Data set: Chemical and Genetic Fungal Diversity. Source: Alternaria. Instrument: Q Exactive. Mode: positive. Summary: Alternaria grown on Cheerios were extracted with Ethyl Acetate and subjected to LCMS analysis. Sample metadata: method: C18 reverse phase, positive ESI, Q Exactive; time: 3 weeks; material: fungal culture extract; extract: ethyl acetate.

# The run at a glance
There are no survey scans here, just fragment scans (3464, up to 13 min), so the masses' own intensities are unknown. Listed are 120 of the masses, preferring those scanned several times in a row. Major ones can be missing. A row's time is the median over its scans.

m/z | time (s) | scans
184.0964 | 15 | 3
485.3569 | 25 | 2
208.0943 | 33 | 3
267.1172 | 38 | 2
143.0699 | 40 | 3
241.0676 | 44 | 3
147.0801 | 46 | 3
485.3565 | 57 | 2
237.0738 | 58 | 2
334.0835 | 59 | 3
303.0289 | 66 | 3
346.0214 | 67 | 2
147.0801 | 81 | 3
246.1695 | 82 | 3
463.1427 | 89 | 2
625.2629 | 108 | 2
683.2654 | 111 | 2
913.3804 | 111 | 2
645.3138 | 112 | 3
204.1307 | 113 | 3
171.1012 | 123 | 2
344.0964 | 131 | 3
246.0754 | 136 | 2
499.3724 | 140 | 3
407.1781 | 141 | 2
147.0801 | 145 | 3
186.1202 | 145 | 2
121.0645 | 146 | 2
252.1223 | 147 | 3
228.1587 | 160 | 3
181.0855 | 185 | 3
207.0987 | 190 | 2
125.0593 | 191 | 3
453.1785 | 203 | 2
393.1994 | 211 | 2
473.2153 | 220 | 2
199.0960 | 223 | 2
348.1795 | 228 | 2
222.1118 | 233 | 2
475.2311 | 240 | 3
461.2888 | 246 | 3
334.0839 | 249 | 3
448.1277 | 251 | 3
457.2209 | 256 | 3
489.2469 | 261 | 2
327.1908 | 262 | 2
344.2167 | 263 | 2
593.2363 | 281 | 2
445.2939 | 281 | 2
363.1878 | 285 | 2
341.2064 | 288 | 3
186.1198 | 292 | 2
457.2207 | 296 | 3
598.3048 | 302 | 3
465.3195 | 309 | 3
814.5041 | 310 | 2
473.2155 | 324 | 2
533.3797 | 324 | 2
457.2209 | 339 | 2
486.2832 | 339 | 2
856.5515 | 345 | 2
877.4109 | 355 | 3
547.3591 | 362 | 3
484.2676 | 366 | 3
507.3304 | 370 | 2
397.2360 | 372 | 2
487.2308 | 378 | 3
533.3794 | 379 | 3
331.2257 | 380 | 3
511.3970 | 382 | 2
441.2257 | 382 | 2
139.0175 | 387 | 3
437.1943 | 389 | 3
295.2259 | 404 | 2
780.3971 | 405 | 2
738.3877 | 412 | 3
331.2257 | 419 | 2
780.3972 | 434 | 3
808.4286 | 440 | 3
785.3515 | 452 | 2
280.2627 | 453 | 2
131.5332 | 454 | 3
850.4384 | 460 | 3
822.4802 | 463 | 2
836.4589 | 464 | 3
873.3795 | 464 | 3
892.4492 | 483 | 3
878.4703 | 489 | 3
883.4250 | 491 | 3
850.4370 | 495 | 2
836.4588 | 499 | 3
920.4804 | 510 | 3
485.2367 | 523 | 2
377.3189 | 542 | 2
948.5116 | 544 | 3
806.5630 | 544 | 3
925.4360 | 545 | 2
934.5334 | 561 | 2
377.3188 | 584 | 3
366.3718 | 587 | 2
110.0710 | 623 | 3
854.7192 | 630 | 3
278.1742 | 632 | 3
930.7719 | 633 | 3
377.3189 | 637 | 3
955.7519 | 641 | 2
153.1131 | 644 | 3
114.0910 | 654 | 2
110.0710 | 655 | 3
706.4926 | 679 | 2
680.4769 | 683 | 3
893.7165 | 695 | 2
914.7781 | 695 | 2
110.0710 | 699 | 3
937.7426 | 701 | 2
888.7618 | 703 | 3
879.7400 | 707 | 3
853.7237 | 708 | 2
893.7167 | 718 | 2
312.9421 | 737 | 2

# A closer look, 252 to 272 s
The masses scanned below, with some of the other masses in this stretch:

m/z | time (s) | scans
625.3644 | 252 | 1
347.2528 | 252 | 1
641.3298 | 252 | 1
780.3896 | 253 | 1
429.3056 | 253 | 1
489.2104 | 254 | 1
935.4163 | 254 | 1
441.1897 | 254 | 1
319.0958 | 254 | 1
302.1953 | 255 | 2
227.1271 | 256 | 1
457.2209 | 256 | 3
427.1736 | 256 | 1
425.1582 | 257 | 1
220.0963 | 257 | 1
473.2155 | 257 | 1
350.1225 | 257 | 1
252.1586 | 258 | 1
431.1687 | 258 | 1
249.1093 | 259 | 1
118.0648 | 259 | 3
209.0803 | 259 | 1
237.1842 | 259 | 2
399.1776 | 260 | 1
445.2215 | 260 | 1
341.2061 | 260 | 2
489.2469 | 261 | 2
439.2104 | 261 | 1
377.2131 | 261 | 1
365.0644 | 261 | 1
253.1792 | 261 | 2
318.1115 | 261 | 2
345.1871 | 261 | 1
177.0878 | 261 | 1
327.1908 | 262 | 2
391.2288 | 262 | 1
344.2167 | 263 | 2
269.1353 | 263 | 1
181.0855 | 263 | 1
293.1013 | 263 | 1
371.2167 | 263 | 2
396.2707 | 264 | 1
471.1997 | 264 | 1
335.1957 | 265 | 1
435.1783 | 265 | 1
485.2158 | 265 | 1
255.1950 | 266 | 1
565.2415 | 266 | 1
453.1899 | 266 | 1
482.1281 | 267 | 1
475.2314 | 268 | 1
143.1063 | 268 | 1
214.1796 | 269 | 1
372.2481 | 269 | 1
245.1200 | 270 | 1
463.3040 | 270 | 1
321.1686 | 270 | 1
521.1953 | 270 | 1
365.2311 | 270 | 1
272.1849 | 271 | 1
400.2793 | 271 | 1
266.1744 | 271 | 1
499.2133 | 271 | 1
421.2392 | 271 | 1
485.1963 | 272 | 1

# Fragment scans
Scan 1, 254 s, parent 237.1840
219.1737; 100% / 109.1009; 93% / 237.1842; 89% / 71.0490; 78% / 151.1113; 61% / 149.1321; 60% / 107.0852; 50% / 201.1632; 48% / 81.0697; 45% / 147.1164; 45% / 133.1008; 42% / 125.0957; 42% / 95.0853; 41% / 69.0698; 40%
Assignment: Ion C15H25O2+, likely [M+H]+ of C15H24O2; structure open.
Peak formulas, by exact mass: 69.0698: C5H9+ (loss of C10H16O2) | 71.0490: C4H7O+ (loss of C11H18O) | 81.0697: C6H9+ (loss of C9H16O2) | 95.0853: C7H11+ (loss of C8H14O2) | 107.0852: C8H11+ (loss of C7H14O2) | 109.1009: C8H13+ (loss of C7H12O2) | 125.0957: C8H13O+ (loss of C7H12O) | 133.1008: C10H13+ (loss of C5H12O2) | 147.1164: C11H15+ (loss of C4H10O2) | 149.1321: C11H17+ (loss of C4H8O2) | 151.1113: C10H15O+ (loss of C5H10O) | 201.1632: C15H21+ (loss of 2 H2O) | 219.1737: C15H23O+ (loss of H2O) | 237.1842: precursor
Structure candidates for C15H24O2 [M+H]+, most likely first: 0.27 CC(C)=CCCC(C)C12C=CC(C)(CC1)OO2 | 0.03 3,7,11-trimethyl-10-oxododeca-2,6-dienal, CC(=CC=O)CCC=C(C)CCC(=O)C(C)C | 0.70 something else

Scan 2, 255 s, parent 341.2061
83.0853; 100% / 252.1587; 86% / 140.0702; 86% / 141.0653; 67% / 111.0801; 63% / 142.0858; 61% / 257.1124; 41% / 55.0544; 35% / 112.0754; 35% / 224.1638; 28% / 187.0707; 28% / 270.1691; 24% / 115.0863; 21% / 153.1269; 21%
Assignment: Best ion formula, uncertain: C20H30NaO3+. Possibly formed in the source. Some main peaks are unassigned, so the spectrum may be mixed.

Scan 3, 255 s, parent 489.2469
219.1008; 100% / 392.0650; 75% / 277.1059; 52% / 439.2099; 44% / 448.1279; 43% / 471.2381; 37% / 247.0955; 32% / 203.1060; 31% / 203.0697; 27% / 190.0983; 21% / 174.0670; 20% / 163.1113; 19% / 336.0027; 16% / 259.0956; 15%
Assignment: By mass alone: 163.1113 C11H15O+. No confident formula. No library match.

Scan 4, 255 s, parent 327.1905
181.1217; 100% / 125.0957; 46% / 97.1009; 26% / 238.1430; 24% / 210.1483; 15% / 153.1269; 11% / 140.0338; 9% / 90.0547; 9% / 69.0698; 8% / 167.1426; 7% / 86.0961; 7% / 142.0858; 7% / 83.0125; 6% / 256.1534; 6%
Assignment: Ranked ion formulas (unconfirmed): C16H27N2O5+, score 0.74. If right, neutral C16H26N2O5, [M+H]+. Under C16H27N2O5+: fragment formulas: 256.1534 C13H22NO4+, 238.1430 C13H20NO3+, 210.1483 C12H20NO2+, 181.1217 C11H17O2+, 167.1426 C11H19O+, 153.1269 C10H17O+, 142.0858 C7H12NO2+, 140.0338 C6H6NO3+, 125.0957 C8H13O+, 97.1009 C7H13+, 90.0547 C3H8NO2+, 86.0961 C5H12N+, 83.0125 C4H3O2+, 69.0698 C5H9+. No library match.

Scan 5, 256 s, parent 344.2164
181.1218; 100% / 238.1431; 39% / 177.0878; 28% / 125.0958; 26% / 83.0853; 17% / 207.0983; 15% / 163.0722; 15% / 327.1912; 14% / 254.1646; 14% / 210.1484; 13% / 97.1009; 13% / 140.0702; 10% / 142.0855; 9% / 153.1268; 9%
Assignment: Formula C16H29N3O5 ([M+H]+), rings plus double bonds: 4. No structure assigned.
Peak formulas, by exact mass: 83.0853: C6H11+ | 97.1009: C7H13+ | 125.0958: C8H13O+ | 140.0702: C7H10NO2+ | 142.0855: C7H12NO2+ | 153.1268: C10H17O+ (loss of C6H13N3O4) | 181.1218: C11H17O2+ (loss of C5H13N3O3) | 210.1484: C12H20NO2+ (loss of C4H10N2O3) | 238.1431: C13H20NO3+ (loss of C3H10N2O2) | 254.1646: C16H20N3+ | 327.1912: C16H27N2O5+ (loss of NH3)

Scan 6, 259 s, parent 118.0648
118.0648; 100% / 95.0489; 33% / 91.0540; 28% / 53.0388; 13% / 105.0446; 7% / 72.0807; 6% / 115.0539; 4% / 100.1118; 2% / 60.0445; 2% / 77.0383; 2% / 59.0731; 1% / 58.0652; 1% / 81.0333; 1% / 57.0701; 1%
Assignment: Composition C8H8N+; not identified further.

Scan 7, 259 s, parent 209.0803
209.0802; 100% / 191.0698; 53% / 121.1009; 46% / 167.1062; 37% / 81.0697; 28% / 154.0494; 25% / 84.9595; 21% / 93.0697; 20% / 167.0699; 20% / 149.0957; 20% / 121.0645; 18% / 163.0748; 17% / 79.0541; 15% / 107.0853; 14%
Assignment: Neutral losses: H2O to 191.0698, C2H2O to 167.0699, CH2O2 to 163.0748. By mass alone: 154.0494 C7H8NO3+, 149.0957 C10H13O+, 121.1009 C9H13+, 121.0645 C8H9O+, 107.0853 C8H11+, 93.0697 C7H9+, 81.0697 C6H9+, 79.0541 C6H7+. No confident formula. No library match.

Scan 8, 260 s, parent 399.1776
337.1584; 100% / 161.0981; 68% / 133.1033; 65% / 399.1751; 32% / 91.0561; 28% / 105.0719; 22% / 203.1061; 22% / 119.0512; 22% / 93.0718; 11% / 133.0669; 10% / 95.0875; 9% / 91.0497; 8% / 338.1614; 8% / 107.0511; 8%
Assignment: Best ion formula, uncertain: C23H27O6+. A better scan would help confirm this. Some main peaks are unassigned, so the spectrum may be mixed.

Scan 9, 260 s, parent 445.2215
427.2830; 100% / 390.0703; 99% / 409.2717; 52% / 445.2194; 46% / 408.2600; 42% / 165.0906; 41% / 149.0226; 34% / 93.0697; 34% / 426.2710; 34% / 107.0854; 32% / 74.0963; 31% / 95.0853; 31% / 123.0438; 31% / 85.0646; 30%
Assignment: Best ion formula, uncertain: C25H33O7+. A better scan would help confirm this.
Peak formulas, by exact mass: 85.0646: C5H9O+ | 93.0697: C7H9+ | 95.0853: C7H11+ | 107.0854: C8H11+ | 123.0438: C7H7O2+ | 149.0226: C8H5O3+ | 165.0906: C10H13O2+ | 445.2194: precursor

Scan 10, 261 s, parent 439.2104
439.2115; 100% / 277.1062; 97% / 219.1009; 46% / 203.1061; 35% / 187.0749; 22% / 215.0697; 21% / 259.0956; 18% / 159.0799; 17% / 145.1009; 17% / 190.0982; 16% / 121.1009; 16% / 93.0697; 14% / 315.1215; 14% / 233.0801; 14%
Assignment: Composition C26H31O6+; not identified further.
Peak formulas, by exact mass: 93.0697: C7H9+ | 121.1009: C9H13+ | 145.1009: C11H13+ | 159.0799: C11H11O+ | 187.0749: C12H11O2+ | 190.0982: C12H14O2+• | 203.1061: C13H15O2+ | 215.0697: C13H11O3+ | 219.1009: C13H15O3+ | 233.0801: C13H13O4+ | 259.0956: C15H15O4+ (loss of C11H16O2) | 277.1062: C15H17O5+ (loss of C11H14O) | 315.1215: C18H19O5+ (loss of C8H12O) | 439.2115: precursor

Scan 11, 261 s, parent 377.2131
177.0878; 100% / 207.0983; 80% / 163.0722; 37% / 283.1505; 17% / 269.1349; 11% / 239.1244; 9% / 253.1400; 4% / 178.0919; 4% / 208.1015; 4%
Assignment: C14H28N6O6, [M+H]+, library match (level 2). SMILES COCN(CO)c1nc(N(COC)COC)nc(N(COC)COC)n1 Stereochemistry is not determined.
Peak formulas, by exact mass: 163.0722: C6H7N6+ | 177.0878: C7H9N6+ | 207.0983: C8H11N6O+ | 283.1505: C11H19N6O3+

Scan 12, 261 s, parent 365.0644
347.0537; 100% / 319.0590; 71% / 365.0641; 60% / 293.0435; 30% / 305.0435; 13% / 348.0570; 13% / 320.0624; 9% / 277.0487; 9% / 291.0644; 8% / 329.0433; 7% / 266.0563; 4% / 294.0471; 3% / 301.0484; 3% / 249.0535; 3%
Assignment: Ion C20H13O7+, likely [M+H]+ of C20H12O7; structure open.
Peak formulas, by exact mass: 277.0487: C17H9O4+ (loss of C3H4O3) | 291.0644: C18H11O4+ (loss of C2H2O3) | 293.0435: C17H9O5+ (loss of C3H4O2) | 319.0590: C19H11O5+ (loss of CH2O2) | 347.0537: C20H11O6+ (loss of H2O) | 365.0641: precursor

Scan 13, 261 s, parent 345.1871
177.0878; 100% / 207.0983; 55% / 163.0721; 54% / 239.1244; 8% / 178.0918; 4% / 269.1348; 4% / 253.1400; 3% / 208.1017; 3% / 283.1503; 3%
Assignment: Best ion formula, uncertain: C13H25N6O5+. Another ion of the same compound would help confirm this.
Peak formulas, by exact mass: 163.0721: C6H7N6+ | 177.0878: C7H9N6+ | 239.1244: C9H15N6O2+ (loss of C4H10O3)

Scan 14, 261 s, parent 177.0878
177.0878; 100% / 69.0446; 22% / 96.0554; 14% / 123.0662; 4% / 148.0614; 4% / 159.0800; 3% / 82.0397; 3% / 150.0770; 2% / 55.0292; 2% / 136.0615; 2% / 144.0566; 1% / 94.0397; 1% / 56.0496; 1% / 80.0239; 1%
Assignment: Best ion formula, uncertain: C7H9N6+.
Peak formulas, by exact mass: 55.0292: C2H3N2+ (loss of C5H6N4) | 56.0496: C3H6N+ (loss of C4H3N5) | 69.0446: C3H5N2+ (loss of C4H4N4) | 80.0239: C3H2N3+ (loss of C4H7N3) | 82.0397: C3H4N3+ (loss of C4H5N3) | 94.0397: C4H4N3+ (loss of C3H5N3) | 96.0554: C4H6N3+ (loss of C3H3N3) | 123.0662: C5H7N4+ (loss of C2H2N2) | 136.0615: C5H6N5+ (loss of C2H3N) | 148.0614: C6H6N5+ (loss of CH3N) | 150.0770: C6H8N5+ (loss of HCN) | 177.0878: precursor

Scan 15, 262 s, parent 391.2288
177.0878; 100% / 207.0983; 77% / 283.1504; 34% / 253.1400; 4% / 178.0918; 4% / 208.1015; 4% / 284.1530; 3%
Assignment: Hexa(methoxymethyl)melamine, C15H30N6O6, [M+H]+, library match (level 2). SMILES O(C)CN(COC)c1nc(N(COC)COC)nc(N(COC)COC)n1 A positional isomer or stereoisomer could give the same spectrum.
Peak formulas, by exact mass: 177.0878: C7H9N6+ | 207.0983: C8H11N6O+

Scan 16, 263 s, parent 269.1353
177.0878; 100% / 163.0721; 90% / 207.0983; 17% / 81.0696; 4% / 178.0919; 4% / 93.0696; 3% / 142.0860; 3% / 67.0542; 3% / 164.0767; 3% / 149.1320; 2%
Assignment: Ranked ion formulas (unconfirmed): C12H22NaO5+, score 0.09. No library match.

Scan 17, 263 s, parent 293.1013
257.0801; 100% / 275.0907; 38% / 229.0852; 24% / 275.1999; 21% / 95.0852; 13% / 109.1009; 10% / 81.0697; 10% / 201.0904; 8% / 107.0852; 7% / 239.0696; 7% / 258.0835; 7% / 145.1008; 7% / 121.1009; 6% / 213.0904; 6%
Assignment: Likely Altenuene, COc1cc(O)c2c(c1)C1=CC(O)C(O)CC1(C)OC2=O (C15H16O6, [M+H]+).
Peak formulas, by exact mass: 81.0697: C6H9+ | 95.0852: C7H11+ (loss of C8H6O6) | 107.0852: C8H11+ (loss of C7H6O6) | 109.1009: C8H13+ (loss of C7H4O6) | 121.1009: C9H13+ (loss of C6H4O6) | 145.1008: C11H13+ (loss of C4H4O6) | 201.0904: C13H13O2+ (loss of C2H4O4) | 213.0904: C14H13O2+ (loss of CH4O4) | 229.0852: C14H13O3+ (loss of CH2O2 + H2O) | 239.0696: C15H11O3+ (loss of 3 H2O) | 257.0801: C15H13O4+ (loss of 2 H2O) | 275.0907: C15H15O5+ (loss of H2O)
Structure candidates for C15H16O6 [M+H]+, most likely first: 0.87 Altenuene, COc1cc(O)c2c(c1)C1=CC(O)C(O)CC1(C)OC2=O | 0.13 something else

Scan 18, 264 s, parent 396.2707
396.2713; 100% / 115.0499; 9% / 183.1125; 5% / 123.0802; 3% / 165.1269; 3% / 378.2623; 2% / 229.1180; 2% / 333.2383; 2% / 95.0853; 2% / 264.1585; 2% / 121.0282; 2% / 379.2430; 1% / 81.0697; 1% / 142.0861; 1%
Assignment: Ranked ion formulas (unconfirmed): C18H34N7O3+, score 0.81. If right, neutral C18H33N7O3, [M+H]+. Under C18H34N7O3+: fragment formulas: 379.2430 C18H31N6O3+, 333.2383 C17H29N6O+, 183.1125 C9H15N2O2+, 165.1269 C11H17O+, 142.0861 C7H12NO2+, 123.0802 C8H11O+, 121.0282 C7H5O2+, 115.0499 C4H7N2O2+, 95.0853 C7H11+, 81.0697 C6H9+. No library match.

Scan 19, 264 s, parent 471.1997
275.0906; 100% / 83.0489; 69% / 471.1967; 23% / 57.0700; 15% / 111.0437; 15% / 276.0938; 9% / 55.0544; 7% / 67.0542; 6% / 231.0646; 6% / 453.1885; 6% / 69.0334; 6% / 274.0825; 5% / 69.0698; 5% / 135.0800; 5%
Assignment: Composition C26H31O8+; not identified further.
Peak formulas, by exact mass: 55.0544: C4H7+ | 57.0700: C4H9+ | 67.0542: C5H7+ | 69.0334: C4H5O+ | 69.0698: C5H9+ | 83.0489: C5H7O+ | 111.0437: C6H7O2+ | 135.0800: C9H11O+ | 231.0646: C13H11O4+ | 275.0906: C15H15O5+ (loss of C11H16O3) | 453.1885: C26H29O7+ (loss of H2O) | 471.1967: precursor

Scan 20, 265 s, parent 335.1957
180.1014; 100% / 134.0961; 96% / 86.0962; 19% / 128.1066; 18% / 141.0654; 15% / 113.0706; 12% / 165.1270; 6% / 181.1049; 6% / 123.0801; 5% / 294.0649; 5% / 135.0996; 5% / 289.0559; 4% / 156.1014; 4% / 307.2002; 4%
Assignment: Ion C18H27N2O4+, likely [M+H]+ of C18H26N2O4; structure open. Likely class: Carboxylic acids and derivatives.
Peak formulas, by exact mass: 86.0962: C5H12N+ | 113.0706: C5H9N2O+ | 123.0801: C8H11O+ | 128.1066: C7H14NO+ | 134.0961: C9H12N+ | 141.0654: C6H9N2O2+ (loss of C12H18O2) | 165.1270: C11H17O+ (loss of C7H10N2O3) | 180.1014: C10H14NO2+ (loss of C8H13NO2)
Structure candidates for C18H26N2O4 [M+H]+, most likely first: 0.24 Simplicilliumtide H, CCC(C)C(NC(C)=O)C(=O)N(C)C(Cc1ccccc1)C(=O)O | 0.06 CC(=O)NC(CC(C)C)C(=O)N(C)C(Cc1ccccc1)C(=O)O (in silico) | 0.70 something else

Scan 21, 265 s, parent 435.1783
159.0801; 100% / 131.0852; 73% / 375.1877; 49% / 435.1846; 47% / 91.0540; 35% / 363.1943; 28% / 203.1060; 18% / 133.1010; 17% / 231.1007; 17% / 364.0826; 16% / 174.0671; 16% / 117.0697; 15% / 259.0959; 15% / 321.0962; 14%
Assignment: Best ion formula, uncertain: C26H27O6+.
Peak formulas, by exact mass: 91.0540: C7H7+ | 117.0697: C9H9+ | 131.0852: C10H11+ | 133.1010: C10H13+ | 159.0801: C11H11O+ | 174.0671: C11H10O2+• | 203.1060: C13H15O2+ | 231.1007: C14H15O3+ | 259.0959: C15H15O4+ (loss of C11H12O2) | 363.1943: C24H27O3+ (loss of C2O3)

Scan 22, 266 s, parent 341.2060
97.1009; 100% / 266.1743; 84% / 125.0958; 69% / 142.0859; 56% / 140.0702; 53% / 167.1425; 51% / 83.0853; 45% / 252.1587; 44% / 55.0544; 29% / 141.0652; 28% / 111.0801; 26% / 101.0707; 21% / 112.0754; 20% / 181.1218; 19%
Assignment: Best ion formula, uncertain: C17H29N2O5+. Another ion of the same compound would help confirm this.
Peak formulas, by exact mass: 55.0544: C4H7+ | 83.0853: C6H11+ | 97.1009: C7H13+ | 101.0707: C4H9N2O+ | 111.0801: C7H11O+ | 112.0754: C6H10NO+ | 125.0958: C8H13O+ | 140.0702: C7H10NO2+ | 141.0652: C6H9N2O2+ | 142.0859: C7H12NO2+ (loss of C10H17NO3) | 167.1425: C11H19O+ (loss of C6H10N2O4) | 181.1218: C11H17O2+ (loss of C6H12N2O3) | 252.1587: C14H22NO3+ (loss of C3H7NO2) | 266.1743: C15H24NO3+ (loss of C2H5NO2)

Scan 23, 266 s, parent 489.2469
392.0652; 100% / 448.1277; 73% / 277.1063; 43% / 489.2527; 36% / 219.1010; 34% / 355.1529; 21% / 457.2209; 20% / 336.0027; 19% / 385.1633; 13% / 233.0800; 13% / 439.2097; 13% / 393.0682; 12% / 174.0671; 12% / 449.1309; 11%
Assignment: Neutral losses: CH4O to 457.2209. No confident formula. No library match.

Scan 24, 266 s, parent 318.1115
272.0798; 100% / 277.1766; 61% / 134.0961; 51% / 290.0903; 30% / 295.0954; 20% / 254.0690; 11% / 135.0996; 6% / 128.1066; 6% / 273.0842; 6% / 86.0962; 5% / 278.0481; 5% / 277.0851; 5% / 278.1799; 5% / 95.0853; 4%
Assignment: By mass alone: 134.0961 C9H12N+, 128.1066 C7H14NO+, 86.0962 C5H12N+. No confident formula. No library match.

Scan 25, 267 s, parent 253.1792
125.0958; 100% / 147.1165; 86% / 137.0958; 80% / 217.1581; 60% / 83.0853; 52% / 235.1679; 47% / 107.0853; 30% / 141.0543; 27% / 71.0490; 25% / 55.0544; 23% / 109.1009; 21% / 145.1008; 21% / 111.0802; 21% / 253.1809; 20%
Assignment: Composition C15H25O3+; not identified further.
Peak formulas, by exact mass: 55.0544: C4H7+ (loss of C11H18O3) | 71.0490: C4H7O+ (loss of C11H18O2) | 83.0853: C6H11+ (loss of C9H14O3) | 107.0853: C8H11+ (loss of C7H14O3) | 109.1009: C8H13+ (loss of C7H12O3) | 111.0802: C7H11O+ (loss of C8H14O2) | 125.0958: C8H13O+ (loss of C7H12O2) | 137.0958: C9H13O+ (loss of C6H12O2) | 141.0543: C7H9O3+ (loss of C8H16) | 147.1165: C11H15+ (loss of C4H10O3) | 217.1581: C15H21O+ (loss of 2 H2O) | 235.1679: C15H23O2+ (loss of H2O) | 253.1809: precursor

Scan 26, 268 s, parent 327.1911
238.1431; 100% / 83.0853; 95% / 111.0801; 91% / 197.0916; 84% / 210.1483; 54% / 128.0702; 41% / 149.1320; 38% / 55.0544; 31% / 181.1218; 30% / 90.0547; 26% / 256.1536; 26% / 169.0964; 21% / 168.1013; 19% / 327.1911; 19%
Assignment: This mass peaks at the same time as that of scan 5, and the two masses fit one molecule, C16H29N3O5, as [M+H]+ there and [M+H-NH3]+ here. Without that clue: By mass alone: 169.0964 C8H13N2O2+, 149.1320 C11H17+, 128.0702 C6H10NO2+, 111.0801 C7H11O+, 90.0547 C3H8NO2+, 83.0853 C6H11+, 55.0544 C4H7+. Ranked ion formulas (unconfirmed): C16H27N2O5+, score 0.33. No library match.

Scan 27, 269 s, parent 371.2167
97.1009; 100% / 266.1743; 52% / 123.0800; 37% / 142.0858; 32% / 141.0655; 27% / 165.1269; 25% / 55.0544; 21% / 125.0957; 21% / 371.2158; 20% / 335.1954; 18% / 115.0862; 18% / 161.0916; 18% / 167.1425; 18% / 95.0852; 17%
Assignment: Neutral losses: 2 H2O to 335.1954. Ranked ion formulas (unconfirmed): C18H31N2O6+, score 0.76. If right, neutral C18H30N2O6, [M+H]+. Under C18H31N2O6+: assigned product ions: 335.1954 C18H27N2O4+, 266.1743 C15H24NO3+, 167.1425 C11H19O+, 165.1269 C11H17O+, 161.0916 C6H13N2O3+, 142.0858 C7H12NO2+, 141.0655 C6H9N2O2+, 125.0957 C8H13O+, 123.0800 C8H11O+, 115.0862 C5H11N2O+, 97.1009 C7H13+, 95.0852 C7H11+, 55.0544 C4H7+. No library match.

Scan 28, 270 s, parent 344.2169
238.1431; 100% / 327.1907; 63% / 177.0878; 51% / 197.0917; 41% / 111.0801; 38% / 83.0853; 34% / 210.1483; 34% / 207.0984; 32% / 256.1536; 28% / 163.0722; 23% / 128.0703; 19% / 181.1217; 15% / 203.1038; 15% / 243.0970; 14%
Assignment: Ion C16H30N3O5+, likely [M+NH4]+ of C16H26N2O5; structure open.
Peak formulas, by exact mass: 83.0853: C6H11+ | 111.0801: C7H11O+ | 128.0703: C6H10NO2+ | 181.1217: C11H17O2+ (loss of C5H13N3O3) | 197.0917: C9H13N2O3+ (loss of C7H17NO2) | 210.1483: C12H20NO2+ (loss of C4H10N2O3) | 238.1431: C13H20NO3+ (loss of C3H10N2O2) | 243.0970: C10H15N2O5+ (loss of C6H15N) | 256.1536: C13H22NO4+ (loss of C3H8N2O) | 327.1907: C16H27N2O5+ (loss of NH3)

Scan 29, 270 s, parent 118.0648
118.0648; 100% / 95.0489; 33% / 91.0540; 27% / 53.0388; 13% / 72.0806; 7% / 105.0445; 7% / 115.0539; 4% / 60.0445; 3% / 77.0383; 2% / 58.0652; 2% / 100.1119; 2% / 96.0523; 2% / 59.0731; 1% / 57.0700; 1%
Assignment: Composition C8H8N+; not identified further.

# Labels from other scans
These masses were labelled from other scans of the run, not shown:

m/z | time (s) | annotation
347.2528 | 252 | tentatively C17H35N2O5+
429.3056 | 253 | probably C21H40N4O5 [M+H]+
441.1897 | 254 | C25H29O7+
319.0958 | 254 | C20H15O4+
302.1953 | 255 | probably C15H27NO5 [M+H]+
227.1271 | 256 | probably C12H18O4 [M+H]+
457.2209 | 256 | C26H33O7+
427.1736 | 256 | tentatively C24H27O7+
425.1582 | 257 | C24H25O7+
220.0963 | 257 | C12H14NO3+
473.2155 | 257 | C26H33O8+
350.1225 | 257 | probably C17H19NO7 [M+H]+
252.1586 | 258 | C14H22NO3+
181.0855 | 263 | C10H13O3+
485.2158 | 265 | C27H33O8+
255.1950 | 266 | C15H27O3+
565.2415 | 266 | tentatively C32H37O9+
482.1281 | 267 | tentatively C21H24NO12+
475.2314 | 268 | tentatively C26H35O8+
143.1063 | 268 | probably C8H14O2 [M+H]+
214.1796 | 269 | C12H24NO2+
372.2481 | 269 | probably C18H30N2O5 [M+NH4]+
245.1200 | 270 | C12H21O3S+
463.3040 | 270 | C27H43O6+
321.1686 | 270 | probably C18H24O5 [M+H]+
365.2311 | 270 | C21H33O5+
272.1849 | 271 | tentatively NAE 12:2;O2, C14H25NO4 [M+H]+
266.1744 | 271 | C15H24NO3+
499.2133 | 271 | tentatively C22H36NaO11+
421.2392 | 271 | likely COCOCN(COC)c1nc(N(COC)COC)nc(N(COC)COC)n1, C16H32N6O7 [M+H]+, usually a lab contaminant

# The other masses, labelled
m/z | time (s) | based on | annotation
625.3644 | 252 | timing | probably [2M+Na]+ of the molecule that gives 302.1953 (C15H27NO5)
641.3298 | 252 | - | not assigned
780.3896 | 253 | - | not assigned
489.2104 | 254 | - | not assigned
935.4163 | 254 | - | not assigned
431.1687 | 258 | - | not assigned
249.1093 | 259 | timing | probably [M+Na]+ of the molecule that gives 227.1271 (C12H18O4)
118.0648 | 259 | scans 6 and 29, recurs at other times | probably C8H8N+ (perhaps background, or a peak's tail)
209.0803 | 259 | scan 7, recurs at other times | not assigned (perhaps background, or a peak's tail)
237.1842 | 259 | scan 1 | probably C15H24O2 [M+H]+
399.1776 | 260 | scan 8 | tentatively C23H27O6+ (the spectrum may be mixed)
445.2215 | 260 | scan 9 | tentatively C25H33O7+
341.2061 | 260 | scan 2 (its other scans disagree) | tentatively C20H30NaO3+ (the spectrum may be mixed)
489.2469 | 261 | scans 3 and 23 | not assigned
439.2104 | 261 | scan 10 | C26H31O6+
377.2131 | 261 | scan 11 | putatively COCN(CO)c1nc(N(COC)COC)nc(N(COC)COC)n1, C14H28N6O6 [M+H]+, usually a lab contaminant
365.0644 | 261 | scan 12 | probably C20H12O7 [M+H]+
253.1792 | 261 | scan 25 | C15H25O3+
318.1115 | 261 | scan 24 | not assigned
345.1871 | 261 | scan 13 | tentatively C13H25N6O5+
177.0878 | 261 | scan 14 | tentatively C7H9N6+
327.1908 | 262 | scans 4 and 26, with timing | probably [M+H-NH3]+ of the molecule that gives 344.2167 (C16H29N3O5)
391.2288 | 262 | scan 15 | putatively Hexa(methoxymethyl)melamine, C15H30N6O6 [M+H]+, usually a lab contaminant
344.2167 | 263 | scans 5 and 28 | probably C16H29N3O5 [M+H]+
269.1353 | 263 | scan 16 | not assigned
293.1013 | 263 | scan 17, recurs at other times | likely Altenuene, C15H16O6 [M+H]+ (perhaps background, or a peak's tail)
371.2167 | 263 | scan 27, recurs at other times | not assigned (perhaps background, or a peak's tail)
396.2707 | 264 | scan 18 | not assigned
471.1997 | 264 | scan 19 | C26H31O8+
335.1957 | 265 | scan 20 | probably C18H26N2O4 [M+H]+
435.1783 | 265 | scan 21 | tentatively C26H27O6+
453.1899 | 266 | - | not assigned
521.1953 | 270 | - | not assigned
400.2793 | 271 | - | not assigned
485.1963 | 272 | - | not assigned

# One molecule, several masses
- At 255 s, 2 masses probably come from one molecule, C15H27NO5: 302.1953 [M+H]+ and 625.3644 [2M+Na]+.
- At 256 s, 2 masses probably come from one molecule, C12H18O4: 227.1271 [M+H]+ and 249.1093 [M+Na]+.
- At 263 s, 2 masses probably come from one molecule, C16H29N3O5: 344.2167 [M+H]+ and 327.1908 [M+H-NH3]+.